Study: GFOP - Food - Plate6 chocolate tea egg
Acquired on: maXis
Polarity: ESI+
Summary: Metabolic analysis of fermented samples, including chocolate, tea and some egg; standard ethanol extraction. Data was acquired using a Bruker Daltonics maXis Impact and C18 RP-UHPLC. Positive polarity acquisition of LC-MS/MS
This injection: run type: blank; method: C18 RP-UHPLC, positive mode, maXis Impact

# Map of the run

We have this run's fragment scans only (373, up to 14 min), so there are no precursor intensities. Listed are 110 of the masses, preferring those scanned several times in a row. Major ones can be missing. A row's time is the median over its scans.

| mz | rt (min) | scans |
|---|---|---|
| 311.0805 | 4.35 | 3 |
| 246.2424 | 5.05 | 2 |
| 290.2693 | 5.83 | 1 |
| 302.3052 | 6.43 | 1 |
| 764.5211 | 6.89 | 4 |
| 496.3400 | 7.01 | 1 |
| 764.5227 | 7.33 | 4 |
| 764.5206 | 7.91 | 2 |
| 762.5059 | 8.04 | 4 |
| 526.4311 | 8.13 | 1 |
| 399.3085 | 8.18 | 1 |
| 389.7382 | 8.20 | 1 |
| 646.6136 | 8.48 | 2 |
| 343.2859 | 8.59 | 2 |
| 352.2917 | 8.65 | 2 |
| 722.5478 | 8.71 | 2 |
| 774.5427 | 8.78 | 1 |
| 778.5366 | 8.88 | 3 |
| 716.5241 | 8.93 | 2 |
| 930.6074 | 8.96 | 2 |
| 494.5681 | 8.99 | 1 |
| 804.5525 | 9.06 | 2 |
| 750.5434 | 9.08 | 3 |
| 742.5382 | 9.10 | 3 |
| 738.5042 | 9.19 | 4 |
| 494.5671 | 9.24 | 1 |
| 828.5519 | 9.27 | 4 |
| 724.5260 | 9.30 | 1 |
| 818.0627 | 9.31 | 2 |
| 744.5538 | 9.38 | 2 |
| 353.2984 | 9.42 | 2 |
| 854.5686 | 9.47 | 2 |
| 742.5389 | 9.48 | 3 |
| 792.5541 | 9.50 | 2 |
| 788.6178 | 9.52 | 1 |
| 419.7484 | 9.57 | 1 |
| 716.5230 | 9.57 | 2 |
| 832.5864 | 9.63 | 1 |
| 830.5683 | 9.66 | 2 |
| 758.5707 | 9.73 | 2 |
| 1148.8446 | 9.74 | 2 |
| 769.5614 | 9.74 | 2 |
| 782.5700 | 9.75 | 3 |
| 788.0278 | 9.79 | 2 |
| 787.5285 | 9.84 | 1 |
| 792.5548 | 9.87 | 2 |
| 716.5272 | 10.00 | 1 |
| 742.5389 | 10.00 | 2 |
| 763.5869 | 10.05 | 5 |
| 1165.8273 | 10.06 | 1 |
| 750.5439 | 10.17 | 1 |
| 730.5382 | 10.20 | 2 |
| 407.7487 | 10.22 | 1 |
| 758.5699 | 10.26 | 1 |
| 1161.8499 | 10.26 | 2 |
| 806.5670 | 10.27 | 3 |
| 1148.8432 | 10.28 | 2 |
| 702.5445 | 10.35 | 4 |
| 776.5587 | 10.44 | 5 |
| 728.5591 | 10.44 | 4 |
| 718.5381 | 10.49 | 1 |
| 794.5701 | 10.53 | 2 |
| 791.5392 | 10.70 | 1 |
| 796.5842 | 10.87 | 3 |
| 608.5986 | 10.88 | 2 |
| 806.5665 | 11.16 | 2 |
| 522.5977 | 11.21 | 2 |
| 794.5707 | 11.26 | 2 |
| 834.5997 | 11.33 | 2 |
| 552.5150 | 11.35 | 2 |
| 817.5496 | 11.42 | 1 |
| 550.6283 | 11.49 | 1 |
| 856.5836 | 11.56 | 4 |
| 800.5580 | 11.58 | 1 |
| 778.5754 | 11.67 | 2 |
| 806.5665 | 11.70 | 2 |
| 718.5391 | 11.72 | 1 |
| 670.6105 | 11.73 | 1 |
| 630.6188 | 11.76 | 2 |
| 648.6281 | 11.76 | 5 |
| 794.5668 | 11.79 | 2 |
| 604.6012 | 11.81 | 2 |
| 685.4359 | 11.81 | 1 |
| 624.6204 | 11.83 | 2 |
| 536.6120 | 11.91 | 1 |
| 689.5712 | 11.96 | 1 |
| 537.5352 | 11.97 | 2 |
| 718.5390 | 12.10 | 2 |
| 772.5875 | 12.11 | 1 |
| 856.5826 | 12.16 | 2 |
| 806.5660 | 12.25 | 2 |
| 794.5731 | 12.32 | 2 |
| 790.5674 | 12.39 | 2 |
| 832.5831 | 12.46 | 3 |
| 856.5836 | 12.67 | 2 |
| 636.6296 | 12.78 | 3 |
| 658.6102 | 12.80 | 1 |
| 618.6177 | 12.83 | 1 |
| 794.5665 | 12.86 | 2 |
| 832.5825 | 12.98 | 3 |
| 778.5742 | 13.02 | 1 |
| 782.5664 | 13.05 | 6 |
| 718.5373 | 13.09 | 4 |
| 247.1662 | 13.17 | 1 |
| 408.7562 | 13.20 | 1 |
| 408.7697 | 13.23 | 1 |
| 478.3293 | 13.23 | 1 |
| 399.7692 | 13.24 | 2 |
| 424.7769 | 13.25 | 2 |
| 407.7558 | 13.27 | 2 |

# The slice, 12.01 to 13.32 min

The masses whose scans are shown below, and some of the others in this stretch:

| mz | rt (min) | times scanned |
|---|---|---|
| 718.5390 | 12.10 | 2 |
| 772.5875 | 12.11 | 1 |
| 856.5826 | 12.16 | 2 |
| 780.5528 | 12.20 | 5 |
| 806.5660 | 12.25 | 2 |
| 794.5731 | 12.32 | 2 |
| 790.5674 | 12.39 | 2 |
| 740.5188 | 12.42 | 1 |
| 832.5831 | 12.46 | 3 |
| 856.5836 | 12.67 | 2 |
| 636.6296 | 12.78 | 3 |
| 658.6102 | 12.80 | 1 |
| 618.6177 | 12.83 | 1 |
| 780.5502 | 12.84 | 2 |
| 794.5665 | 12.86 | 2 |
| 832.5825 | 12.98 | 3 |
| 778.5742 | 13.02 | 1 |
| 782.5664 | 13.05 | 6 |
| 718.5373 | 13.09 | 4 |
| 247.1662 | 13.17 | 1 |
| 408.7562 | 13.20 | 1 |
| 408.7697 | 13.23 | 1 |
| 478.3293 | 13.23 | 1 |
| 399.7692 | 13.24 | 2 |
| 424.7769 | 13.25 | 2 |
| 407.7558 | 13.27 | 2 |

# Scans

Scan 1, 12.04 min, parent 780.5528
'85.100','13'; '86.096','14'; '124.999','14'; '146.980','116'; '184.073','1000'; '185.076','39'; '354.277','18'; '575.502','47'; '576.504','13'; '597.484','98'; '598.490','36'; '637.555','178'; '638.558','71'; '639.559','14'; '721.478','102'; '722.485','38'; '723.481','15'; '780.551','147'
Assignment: Best ion formula, uncertain: C42H80NNaO8P+. Class: Glycerophospholipids.

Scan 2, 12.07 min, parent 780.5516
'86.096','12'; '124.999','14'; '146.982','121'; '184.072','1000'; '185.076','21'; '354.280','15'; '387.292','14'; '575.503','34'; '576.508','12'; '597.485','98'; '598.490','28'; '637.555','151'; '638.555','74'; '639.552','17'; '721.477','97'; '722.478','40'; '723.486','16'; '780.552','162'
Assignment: Best ion formula, uncertain: C42H80NNaO8P+. Class: Glycerophospholipids.

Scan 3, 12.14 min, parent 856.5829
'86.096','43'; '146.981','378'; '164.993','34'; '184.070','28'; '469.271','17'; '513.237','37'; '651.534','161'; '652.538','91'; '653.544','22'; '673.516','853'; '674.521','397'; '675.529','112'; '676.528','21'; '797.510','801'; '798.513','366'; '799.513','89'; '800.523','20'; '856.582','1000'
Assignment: A weak lead: PC 40:6, C48H84NO8P, [M+Na]+.

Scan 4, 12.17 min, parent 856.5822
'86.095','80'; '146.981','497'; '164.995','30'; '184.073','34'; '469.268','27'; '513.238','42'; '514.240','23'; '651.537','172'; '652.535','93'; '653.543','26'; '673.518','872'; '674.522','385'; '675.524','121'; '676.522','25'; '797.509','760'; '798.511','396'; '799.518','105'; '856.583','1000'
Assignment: Fragment formulas: 797.509 C45H75NaO8P+, 651.537 C43H71O4+, 513.238 C27H39NaO6P+, 146.981 C2H5NaO4P+. A weak lead: PC 40:6, C48H84NO8P, [M+Na]+.

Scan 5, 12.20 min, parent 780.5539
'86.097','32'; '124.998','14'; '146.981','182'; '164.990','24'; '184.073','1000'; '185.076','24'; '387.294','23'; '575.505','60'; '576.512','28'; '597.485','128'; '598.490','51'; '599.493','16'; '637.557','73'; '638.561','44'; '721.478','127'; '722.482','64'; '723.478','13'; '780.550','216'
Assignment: Fragments: 721.478 C39H71NaO8P+, 575.505 C37H67O4+, 146.981 C2H5NaO4P+. Best ion formula, uncertain: C42H80NNaO8P+. Class: Glycerophospholipids.

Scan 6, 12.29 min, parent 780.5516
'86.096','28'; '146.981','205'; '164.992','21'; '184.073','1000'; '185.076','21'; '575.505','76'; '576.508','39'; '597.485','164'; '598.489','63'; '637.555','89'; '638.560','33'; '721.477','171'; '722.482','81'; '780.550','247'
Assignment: Best ion formula, uncertain: C42H80NNaO8P+. Class: Glycerophospholipids.

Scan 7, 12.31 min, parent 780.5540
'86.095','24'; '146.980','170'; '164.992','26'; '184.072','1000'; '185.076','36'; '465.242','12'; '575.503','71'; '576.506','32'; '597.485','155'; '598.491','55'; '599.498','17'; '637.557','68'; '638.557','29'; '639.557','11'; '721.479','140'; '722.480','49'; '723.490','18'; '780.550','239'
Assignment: Best ion formula, uncertain: C42H80NNaO8P+. Class: Glycerophospholipids.

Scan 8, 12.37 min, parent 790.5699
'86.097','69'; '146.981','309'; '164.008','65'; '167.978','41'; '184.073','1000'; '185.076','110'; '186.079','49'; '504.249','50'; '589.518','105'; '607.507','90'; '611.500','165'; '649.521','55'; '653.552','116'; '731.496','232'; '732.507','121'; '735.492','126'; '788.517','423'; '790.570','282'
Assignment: Peaks explained: 731.496 C41H73NaO7P+, 653.552 C43H73O4+. Best ion formula, uncertain: C44H82NNaO7P+. Class: Glycerophospholipids.

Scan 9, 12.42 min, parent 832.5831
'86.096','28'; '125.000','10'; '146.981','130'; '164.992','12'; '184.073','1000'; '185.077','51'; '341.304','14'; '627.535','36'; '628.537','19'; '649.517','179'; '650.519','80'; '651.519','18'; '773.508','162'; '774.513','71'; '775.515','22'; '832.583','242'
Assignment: Best ion formula, uncertain: C46H84NNaO8P+. Class: Glycerophospholipids.

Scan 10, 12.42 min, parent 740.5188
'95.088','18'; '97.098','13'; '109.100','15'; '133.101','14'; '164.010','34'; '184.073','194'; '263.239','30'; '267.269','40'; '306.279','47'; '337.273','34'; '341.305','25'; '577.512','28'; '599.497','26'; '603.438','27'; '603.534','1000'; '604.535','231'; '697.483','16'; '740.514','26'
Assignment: Tentative formulas, best first: C41H75NO8P+, score 0.28.

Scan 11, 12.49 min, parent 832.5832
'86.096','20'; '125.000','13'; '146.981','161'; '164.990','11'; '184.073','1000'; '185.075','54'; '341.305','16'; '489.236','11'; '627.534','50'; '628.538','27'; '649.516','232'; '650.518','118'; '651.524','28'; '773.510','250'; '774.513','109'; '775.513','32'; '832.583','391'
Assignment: Peaks explained: 773.510 C43H75NaO8P+, 146.981 C2H5NaO4P+. Best ion formula, uncertain: C46H84NNaO8P+. Class: Glycerophospholipids.

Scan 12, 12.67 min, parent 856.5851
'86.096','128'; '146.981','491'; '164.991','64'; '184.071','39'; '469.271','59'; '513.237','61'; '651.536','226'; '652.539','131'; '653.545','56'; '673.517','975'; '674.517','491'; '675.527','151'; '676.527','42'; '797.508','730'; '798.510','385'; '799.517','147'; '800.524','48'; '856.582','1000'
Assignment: Peaks explained: 797.508 C45H75NaO8P+, 652.539 C37H76NNaO4P+, 146.981 C2H5NaO4P+, 86.096 C5H12N+. A weak lead: PC 40:6, C48H84NO8P, [M+Na]+.

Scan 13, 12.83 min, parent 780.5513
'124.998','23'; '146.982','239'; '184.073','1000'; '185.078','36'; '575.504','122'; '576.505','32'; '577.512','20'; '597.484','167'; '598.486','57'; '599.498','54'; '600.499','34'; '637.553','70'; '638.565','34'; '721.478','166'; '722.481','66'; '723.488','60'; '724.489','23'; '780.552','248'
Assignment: Fragment formulas: 721.478 C39H71NaO8P+, 146.982 C2H5NaO4P+. Best ion formula, uncertain: C42H80NNaO8P+. Class: Glycerophospholipids.

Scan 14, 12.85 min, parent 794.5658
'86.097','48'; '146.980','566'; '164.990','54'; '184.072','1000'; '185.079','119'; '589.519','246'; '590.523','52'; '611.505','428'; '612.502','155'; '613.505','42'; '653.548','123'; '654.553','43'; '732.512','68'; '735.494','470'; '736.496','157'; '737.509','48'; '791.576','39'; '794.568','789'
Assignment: Best ion formula, uncertain: C43H82NNaO8P+. Class: Glycerophospholipids.

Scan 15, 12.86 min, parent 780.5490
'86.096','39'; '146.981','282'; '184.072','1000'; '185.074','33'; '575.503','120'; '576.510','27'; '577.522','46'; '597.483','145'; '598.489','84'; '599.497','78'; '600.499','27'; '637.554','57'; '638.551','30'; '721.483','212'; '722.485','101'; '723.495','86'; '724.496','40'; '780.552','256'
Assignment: Best ion formula, uncertain: C42H80NNaO8P+. Class: Glycerophospholipids.

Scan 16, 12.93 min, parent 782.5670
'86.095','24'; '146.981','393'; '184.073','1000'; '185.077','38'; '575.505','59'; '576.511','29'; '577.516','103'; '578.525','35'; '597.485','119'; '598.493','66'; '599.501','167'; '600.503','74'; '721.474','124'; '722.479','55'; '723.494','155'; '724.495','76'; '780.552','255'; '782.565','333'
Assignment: Best ion formula, uncertain: C42H82NNaO8P+. Class: Glycerophospholipids.

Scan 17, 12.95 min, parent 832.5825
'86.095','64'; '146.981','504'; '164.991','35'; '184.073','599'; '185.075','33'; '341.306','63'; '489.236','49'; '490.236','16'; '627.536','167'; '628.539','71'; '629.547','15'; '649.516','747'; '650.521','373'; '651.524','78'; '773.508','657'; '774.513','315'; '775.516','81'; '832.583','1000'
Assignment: Best ion formula, uncertain: C46H84NNaO8P+. Class: Glycerophospholipids.

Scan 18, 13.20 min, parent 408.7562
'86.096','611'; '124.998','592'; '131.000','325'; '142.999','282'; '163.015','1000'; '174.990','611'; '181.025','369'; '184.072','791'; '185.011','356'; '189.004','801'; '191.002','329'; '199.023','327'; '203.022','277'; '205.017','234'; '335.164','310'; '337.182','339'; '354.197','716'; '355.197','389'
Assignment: Fragments with one fitting formula: 86.096 C5H12N+.

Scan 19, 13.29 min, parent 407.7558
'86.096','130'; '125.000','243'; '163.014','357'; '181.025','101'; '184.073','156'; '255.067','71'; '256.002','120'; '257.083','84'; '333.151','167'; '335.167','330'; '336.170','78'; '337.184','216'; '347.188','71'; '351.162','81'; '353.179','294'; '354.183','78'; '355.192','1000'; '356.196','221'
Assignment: Fragments with one fitting formula: 86.096 C5H12N+.

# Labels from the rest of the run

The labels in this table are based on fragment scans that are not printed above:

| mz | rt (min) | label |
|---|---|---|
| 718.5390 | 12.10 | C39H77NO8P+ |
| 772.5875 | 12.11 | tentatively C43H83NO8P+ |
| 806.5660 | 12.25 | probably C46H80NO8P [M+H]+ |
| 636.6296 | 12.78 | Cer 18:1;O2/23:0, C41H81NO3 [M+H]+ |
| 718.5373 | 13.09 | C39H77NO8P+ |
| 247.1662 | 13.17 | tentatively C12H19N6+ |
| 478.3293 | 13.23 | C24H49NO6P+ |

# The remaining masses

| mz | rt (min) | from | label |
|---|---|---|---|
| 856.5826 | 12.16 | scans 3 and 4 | tentatively PC 40:6, C48H84NO8P [M+Na]+ |
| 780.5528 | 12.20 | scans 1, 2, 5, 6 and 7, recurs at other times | tentatively C42H80NNaO8P+ (perhaps background, or a peak's tail) |
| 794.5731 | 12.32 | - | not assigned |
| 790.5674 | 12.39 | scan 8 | tentatively C44H82NNaO7P+ |
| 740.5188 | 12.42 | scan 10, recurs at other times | not assigned (perhaps background, or a peak's tail) |
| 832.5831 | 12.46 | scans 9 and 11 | tentatively C46H84NNaO8P+ |
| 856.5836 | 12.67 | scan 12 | tentatively PC 40:6, C48H84NO8P [M+Na]+ |
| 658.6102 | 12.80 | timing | probably [M+Na]+ of the molecule that gives 636.6296 (Cer 18:1;O2/23:0) |
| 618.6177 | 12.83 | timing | probably [M+H-H2O]+ of the molecule that gives 636.6296 (Cer 18:1;O2/23:0) |
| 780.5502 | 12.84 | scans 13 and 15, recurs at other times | tentatively C42H80NNaO8P+ (perhaps background, or a peak's tail) |
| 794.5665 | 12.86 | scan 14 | tentatively C43H82NNaO8P+ |
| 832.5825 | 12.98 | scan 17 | tentatively C46H84NNaO8P+ |
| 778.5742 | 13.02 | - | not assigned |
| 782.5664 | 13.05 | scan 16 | tentatively C42H82NNaO8P+ |
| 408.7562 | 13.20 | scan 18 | not assigned |
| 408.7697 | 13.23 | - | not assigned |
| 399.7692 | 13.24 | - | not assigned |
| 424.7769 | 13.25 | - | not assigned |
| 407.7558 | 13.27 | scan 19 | not assigned |

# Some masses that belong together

- At 12.78 min, 3 masses probably come from one molecule, Cer 18:1;O2/23:0 (C41H81NO3): 636.6296 [M+H]+, 658.6102 [M+Na]+ and 618.6177 [M+H-H2O]+.